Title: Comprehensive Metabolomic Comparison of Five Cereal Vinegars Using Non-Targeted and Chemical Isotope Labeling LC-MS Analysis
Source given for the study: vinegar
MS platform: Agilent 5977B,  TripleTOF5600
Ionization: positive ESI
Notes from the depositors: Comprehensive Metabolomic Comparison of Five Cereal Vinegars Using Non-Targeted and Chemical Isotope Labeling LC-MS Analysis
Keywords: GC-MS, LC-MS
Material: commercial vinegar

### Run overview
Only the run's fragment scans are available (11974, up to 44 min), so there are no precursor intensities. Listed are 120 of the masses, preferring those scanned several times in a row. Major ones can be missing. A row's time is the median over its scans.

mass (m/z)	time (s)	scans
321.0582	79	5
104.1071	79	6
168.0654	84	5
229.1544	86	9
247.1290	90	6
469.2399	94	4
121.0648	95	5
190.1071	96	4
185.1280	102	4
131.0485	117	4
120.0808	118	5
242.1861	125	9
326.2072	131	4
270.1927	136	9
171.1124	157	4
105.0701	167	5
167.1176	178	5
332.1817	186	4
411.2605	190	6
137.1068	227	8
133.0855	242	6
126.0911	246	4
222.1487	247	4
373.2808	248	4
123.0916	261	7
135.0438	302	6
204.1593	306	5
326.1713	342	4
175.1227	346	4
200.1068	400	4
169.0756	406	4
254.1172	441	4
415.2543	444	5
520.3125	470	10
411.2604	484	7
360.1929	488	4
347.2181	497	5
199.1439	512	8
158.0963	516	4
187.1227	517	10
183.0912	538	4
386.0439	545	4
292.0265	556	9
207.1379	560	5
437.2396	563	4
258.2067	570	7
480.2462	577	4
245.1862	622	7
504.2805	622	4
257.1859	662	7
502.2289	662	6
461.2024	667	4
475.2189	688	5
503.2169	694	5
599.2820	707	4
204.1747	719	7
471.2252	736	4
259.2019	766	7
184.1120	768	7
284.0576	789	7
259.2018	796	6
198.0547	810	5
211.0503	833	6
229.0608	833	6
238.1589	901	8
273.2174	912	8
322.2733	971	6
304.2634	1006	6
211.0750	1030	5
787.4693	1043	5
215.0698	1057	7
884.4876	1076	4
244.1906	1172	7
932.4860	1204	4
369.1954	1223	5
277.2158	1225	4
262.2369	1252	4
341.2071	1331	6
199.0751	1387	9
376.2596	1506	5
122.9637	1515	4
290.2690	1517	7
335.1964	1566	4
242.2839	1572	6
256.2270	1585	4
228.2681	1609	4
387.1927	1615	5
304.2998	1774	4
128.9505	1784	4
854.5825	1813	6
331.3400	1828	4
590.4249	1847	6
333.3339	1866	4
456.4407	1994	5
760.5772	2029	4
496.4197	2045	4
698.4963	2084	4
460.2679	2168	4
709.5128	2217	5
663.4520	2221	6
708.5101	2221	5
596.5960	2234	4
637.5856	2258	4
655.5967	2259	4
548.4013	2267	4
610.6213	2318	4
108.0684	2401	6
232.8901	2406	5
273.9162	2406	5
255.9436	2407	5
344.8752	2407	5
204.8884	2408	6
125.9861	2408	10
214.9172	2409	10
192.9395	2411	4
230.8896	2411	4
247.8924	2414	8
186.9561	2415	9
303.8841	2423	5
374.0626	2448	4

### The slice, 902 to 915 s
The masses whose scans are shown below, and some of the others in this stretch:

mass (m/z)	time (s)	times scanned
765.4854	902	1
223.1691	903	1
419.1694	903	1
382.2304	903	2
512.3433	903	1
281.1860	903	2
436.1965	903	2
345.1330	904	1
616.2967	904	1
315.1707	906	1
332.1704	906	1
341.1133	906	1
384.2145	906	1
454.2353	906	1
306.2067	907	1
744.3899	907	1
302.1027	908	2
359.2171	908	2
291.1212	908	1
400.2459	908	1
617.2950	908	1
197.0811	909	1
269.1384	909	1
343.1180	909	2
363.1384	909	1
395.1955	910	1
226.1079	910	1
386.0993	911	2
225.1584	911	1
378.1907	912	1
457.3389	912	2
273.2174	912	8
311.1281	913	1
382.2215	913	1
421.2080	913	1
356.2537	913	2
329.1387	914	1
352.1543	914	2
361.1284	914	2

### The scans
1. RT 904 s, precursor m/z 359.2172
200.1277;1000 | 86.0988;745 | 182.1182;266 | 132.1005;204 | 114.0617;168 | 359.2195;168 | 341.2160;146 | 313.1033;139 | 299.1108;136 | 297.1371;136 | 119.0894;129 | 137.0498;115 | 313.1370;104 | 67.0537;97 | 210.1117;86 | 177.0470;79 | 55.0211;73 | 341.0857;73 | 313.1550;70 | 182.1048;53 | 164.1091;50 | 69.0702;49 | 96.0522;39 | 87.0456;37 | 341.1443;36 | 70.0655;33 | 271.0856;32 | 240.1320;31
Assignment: Tentative composition C17H31N2O6+.

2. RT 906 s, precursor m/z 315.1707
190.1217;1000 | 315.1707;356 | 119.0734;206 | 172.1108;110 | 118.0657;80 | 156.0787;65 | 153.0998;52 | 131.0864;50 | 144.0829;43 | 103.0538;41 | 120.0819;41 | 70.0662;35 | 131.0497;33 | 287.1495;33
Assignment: Ion C18H23N2O3+, likely [M+H]+ of C18H22N2O3; structure open. (p = 0.80).
Fragment ions: 103.0538 C8H7+; 118.0657 C8H8N+; 119.0734 C8H9N+•; 120.0819 C8H10N+; 131.0864 C10H11+; 190.1217 C12H16NO+; 315.1707 C18H23N2O3+ (precursor)

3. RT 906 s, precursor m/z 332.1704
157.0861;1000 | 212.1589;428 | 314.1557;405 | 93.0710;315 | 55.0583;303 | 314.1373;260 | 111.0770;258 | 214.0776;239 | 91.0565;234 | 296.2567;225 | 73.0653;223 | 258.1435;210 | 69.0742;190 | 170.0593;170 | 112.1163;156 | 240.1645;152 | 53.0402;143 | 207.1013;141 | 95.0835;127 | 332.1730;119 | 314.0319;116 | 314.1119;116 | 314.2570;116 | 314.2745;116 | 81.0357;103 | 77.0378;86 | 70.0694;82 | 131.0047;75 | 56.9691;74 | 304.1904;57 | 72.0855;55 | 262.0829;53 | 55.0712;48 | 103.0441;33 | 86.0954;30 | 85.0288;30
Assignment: Low-mass fragments fit 93.0710 C7H9+, 73.0653 C4H9O+.

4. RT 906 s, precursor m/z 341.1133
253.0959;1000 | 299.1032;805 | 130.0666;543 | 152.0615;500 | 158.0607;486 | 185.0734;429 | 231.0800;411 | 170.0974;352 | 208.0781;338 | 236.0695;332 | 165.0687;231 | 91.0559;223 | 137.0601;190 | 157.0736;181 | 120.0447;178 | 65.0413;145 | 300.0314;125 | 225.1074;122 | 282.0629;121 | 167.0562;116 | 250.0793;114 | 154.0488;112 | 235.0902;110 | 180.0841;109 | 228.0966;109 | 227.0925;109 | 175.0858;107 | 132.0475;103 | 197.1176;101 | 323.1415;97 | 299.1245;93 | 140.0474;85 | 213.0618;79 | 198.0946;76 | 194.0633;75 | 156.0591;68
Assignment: [M+H]+ of C18H16N2O5; best candidate, uncertain: CC(=O)OCc1cc(=O)n(C)c2c3c4c(cc12)c(C)cc(=O)n4CO3. (p = 0.51).
Candidates for C18H16N2O5 [M+H]+, with the chance of each: 0.51 CC(=O)OCc1cc(=O)n(C)c2c3c4c(cc12)c(C)cc(=O)n4CO3; 0.49 not listed
Fragment ions: 120.0447 C7H6NO+; 137.0601 C8H9O2+; 152.0615 C12H8+•; 158.0607 C10H8NO+; 170.0974 C12H12N+; 175.0858 C10H11N2O+; 231.0800 C17H11O+; 236.0695 C15H10NO2+; 253.0959 C15H13N2O2+ (loss of C3H4O3); 282.0629 C15H10N2O4+•; 299.1032 C16H15N2O4+ (loss of C2H2O)

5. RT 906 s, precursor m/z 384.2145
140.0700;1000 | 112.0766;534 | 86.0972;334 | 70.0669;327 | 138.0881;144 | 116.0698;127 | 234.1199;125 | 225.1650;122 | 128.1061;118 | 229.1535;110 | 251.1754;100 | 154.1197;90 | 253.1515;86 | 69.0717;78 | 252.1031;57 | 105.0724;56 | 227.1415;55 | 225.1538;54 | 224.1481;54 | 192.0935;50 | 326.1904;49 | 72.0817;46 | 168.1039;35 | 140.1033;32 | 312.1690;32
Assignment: Tentative composition C18H30N3O6+. (p = 0.66).
Fragment ions: 72.0817 C4H10N+; 86.0972 C5H12N+; 112.0766 C6H10NO+; 116.0698 C5H10NO2+; 128.1061 C7H14NO+; 138.0881 C3H12N3O3+; 140.0700 C7H10NO2+; 224.1481 C9H22NO5+; 225.1650 C17H21+; 229.1535 C11H21N2O3+; 251.1754 C14H23N2O2+; 252.1031 C16H14NO2+

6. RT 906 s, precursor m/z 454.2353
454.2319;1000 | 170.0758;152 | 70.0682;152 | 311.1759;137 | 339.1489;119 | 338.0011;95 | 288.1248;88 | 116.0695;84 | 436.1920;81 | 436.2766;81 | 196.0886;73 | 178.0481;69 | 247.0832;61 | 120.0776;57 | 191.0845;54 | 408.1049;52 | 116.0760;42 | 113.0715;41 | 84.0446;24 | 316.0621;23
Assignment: Low-mass fragments fit 113.0715 C5H9N2O+, 84.0446 C4H6NO+. Often a marker: 84.0446 (glutamate or glutamine fragment); isomers are possible.

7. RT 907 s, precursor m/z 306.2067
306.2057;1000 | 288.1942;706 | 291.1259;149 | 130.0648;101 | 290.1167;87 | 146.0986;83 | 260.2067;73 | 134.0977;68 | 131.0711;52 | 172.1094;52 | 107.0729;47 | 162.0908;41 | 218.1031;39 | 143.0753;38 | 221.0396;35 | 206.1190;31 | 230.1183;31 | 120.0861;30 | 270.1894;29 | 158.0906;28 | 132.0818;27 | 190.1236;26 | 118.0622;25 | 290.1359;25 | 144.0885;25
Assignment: Ion C18H28NO3+, likely [M+H]+ of C18H27NO3; structure open. (p = 0.85).
Fragment ions: 130.0648 C9H8N+; 131.0711 C6H11O3+; 134.0977 C9H12N+; 162.0908 C10H12NO+; 206.1190 C12H16NO2+; 288.1942 C18H26NO2+ (loss of H2O); 306.2057 C18H28NO3+ (precursor)

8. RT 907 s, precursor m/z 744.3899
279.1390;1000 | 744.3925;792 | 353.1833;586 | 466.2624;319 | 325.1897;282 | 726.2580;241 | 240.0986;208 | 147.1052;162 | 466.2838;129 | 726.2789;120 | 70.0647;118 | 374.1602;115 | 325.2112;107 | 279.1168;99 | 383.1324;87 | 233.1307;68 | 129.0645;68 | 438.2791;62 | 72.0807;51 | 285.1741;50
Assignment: Low-mass fragments fit 72.0807 C4H10N+, 70.0647 C4H8N+.

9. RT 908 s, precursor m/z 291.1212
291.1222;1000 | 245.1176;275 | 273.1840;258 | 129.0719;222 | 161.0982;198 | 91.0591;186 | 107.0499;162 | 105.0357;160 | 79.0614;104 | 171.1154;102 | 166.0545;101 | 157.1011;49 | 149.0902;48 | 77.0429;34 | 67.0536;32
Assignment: Composition C14H20NaO5+; not identified further. Another ion of the same compound would help confirm this.

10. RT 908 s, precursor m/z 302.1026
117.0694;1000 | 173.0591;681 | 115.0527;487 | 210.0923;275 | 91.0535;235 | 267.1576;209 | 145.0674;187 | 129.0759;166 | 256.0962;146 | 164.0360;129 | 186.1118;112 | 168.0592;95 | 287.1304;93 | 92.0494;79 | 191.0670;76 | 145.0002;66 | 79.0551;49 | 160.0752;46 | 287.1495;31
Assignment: Composition C16H16NO5+; not identified further. (p = 0.94).
Fragment ions: 79.0551 C6H7+; 91.0535 C7H7+; 92.0494 C6H6N+; 117.0694 C9H9+; 160.0752 C10H10NO+; 173.0591 C11H9O2+; 210.0923 C14H12NO+ (loss of C2H4O4); 256.0962 C15H14NO3+ (loss of CH2O2)

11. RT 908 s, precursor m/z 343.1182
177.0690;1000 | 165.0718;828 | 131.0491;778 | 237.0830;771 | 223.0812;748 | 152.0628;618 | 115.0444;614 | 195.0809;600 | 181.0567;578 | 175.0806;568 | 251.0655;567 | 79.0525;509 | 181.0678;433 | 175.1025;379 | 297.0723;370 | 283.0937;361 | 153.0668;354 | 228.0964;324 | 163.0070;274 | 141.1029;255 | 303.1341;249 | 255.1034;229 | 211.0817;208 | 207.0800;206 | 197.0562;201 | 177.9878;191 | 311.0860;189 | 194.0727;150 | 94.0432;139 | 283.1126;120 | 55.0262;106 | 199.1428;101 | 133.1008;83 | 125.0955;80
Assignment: Tentative composition C19H19O6+. Another ion of the same compound would help confirm this. Some main peaks are unassigned, so the spectrum may be mixed.

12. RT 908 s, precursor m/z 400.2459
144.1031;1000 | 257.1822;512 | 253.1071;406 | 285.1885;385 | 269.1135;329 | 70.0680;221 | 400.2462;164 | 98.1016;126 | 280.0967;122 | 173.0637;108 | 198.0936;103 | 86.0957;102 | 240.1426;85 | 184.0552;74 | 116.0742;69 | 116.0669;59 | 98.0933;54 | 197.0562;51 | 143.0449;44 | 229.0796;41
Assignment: Low-mass fragments fit 144.1031 C7H14NO2+, 86.0957 C5H12N+.

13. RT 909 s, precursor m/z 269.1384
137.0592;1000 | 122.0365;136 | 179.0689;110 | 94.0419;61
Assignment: Ion C14H21O5+, likely [M+H]+ of C14H20O5; structure open. (p = 1.00).
Candidates for C14H20O5 [M+H]+, with the chance of each: 0.17 COc1cc(CCC(=O)OCCCCO)ccc1O (in silico); 0.83 not listed
Fragment ions: 122.0365 C7H6O2+•; 137.0592 C8H9O2+

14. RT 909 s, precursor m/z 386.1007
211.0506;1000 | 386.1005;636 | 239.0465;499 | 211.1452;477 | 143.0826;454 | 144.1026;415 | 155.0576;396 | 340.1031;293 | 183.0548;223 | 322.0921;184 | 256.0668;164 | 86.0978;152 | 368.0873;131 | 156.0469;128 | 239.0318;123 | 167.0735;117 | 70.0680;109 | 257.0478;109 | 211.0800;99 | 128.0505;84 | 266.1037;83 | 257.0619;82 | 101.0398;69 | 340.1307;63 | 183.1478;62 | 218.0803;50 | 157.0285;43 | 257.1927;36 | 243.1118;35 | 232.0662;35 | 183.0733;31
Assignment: Tentative formulas, best first: C15H20N3O7S+ 0.62. The first would be C15H19N3O7S as [M+H]+. If C15H20N3O7S+: peaks explained: 322.0921 C15H16NO7+, 266.1037 C13H16NO5+, 257.0478 C11H13O5S+, 239.0465 C13H7N2O3+, 239.0318 C9H7N2O6+, 218.0803 C12H12NO3+, 211.0800 C11H15O2S+, 211.0506 C12H7N2O2+, 183.0548 C11H7N2O+, 167.0735 C6H15O3S+, 156.0469 C7H10NOS+, 144.1026 C7H14NO2+, 143.0826 C6H11N2O2+, 128.0505 C9H6N+, 101.0398 C8H5+.

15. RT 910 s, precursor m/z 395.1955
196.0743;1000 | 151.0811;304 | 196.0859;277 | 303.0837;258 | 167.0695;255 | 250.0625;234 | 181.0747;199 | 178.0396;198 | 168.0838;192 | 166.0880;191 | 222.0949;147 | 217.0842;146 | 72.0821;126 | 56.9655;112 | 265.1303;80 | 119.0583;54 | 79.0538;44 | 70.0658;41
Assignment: Tentative composition C23H27N2O4+. (p = 0.55).
Candidates for C23H26N2O4 [M+H]+, with the chance of each: 0.30 Cc1c(C(=O)N2CCC(C3OCCC3C(=O)O)CC2)cccc1-c1ccccn1; 0.70 not listed
Fragment ions: 70.0658 C4H8N+; 79.0538 C6H7+; 167.0695 C9H11O3+; 181.0747 C9H11NO3+•; 196.0743 C10H12O4+•; 196.0859 C9H12N2O3+•; 250.0625 C16H10O3+•

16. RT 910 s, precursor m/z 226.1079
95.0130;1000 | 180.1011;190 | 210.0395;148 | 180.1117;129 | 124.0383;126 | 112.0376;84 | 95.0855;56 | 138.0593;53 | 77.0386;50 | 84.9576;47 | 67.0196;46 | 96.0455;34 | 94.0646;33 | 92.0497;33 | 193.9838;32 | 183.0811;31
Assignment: Tentative composition C11H16NO4+. This spectrum alone may not be enough to confirm it. (p = 0.65).
Candidates for C11H15NO4 [M+H]+, with the chance of each: 0.09 Furoyl-leucine, CC(C)CC(NC(=O)c1ccco1)C(=O)O; 0.04 C=C=CC(=O)C(=O)NC(CC(C)C)C(=O)O (in silico); 0.87 not listed
Fragment ions: 77.0386 C6H5+; 95.0130 C5H3O2+; 95.0855 C7H11+; 180.1011 C10H14NO2+ (loss of CH2O2)

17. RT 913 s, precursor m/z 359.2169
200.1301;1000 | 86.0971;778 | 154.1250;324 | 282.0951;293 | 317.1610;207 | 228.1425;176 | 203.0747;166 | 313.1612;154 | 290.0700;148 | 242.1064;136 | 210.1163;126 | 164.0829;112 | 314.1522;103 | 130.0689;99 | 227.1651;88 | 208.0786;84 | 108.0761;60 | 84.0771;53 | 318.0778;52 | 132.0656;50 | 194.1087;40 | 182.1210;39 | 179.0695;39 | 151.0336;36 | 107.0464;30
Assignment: Tentative composition C17H31N2O6+. This scan alone may not settle the call.

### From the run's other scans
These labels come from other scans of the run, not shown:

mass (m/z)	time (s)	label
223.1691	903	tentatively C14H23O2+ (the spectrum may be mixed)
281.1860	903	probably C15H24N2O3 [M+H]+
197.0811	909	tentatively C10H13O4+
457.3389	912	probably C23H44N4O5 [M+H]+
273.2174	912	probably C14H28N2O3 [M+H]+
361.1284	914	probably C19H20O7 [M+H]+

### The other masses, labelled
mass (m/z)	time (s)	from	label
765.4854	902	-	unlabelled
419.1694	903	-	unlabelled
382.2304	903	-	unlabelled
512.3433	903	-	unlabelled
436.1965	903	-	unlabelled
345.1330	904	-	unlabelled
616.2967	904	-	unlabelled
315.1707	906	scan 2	probably C18H22N2O3 [M+H]+
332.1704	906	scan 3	unlabelled
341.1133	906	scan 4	tentatively CC(=O)OCc1cc(=O)n(C)c2c3c4c(cc12)c(C)cc(=O)n4CO3, C18H16N2O5 [M+H]+
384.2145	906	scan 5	tentatively C18H30N3O6+
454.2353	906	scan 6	unlabelled
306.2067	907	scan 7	probably C18H27NO3 [M+H]+
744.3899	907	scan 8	unlabelled
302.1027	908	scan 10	C16H16NO5+
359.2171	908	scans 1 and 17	tentatively C17H31N2O6+
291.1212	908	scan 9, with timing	probably [M+Na]+ of the molecule that gives 269.1384 (C14H20O5)
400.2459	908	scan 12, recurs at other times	unlabelled (perhaps background, or a peak's tail)
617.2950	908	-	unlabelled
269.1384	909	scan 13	probably C14H20O5 [M+H]+
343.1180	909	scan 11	tentatively C19H19O6+ (the spectrum may be mixed)
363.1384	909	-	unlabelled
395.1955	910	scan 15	tentatively C23H27N2O4+
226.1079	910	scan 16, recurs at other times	tentatively C11H16NO4+ (perhaps background, or a peak's tail)
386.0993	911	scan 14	unlabelled
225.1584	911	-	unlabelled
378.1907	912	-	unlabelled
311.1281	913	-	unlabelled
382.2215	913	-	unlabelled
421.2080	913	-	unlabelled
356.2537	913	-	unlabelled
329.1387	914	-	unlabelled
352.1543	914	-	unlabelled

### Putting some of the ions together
- At 909 s, 2 masses probably come from one molecule, C14H20O5: 269.1384 [M+H]+ and 291.1212 [M+Na]+.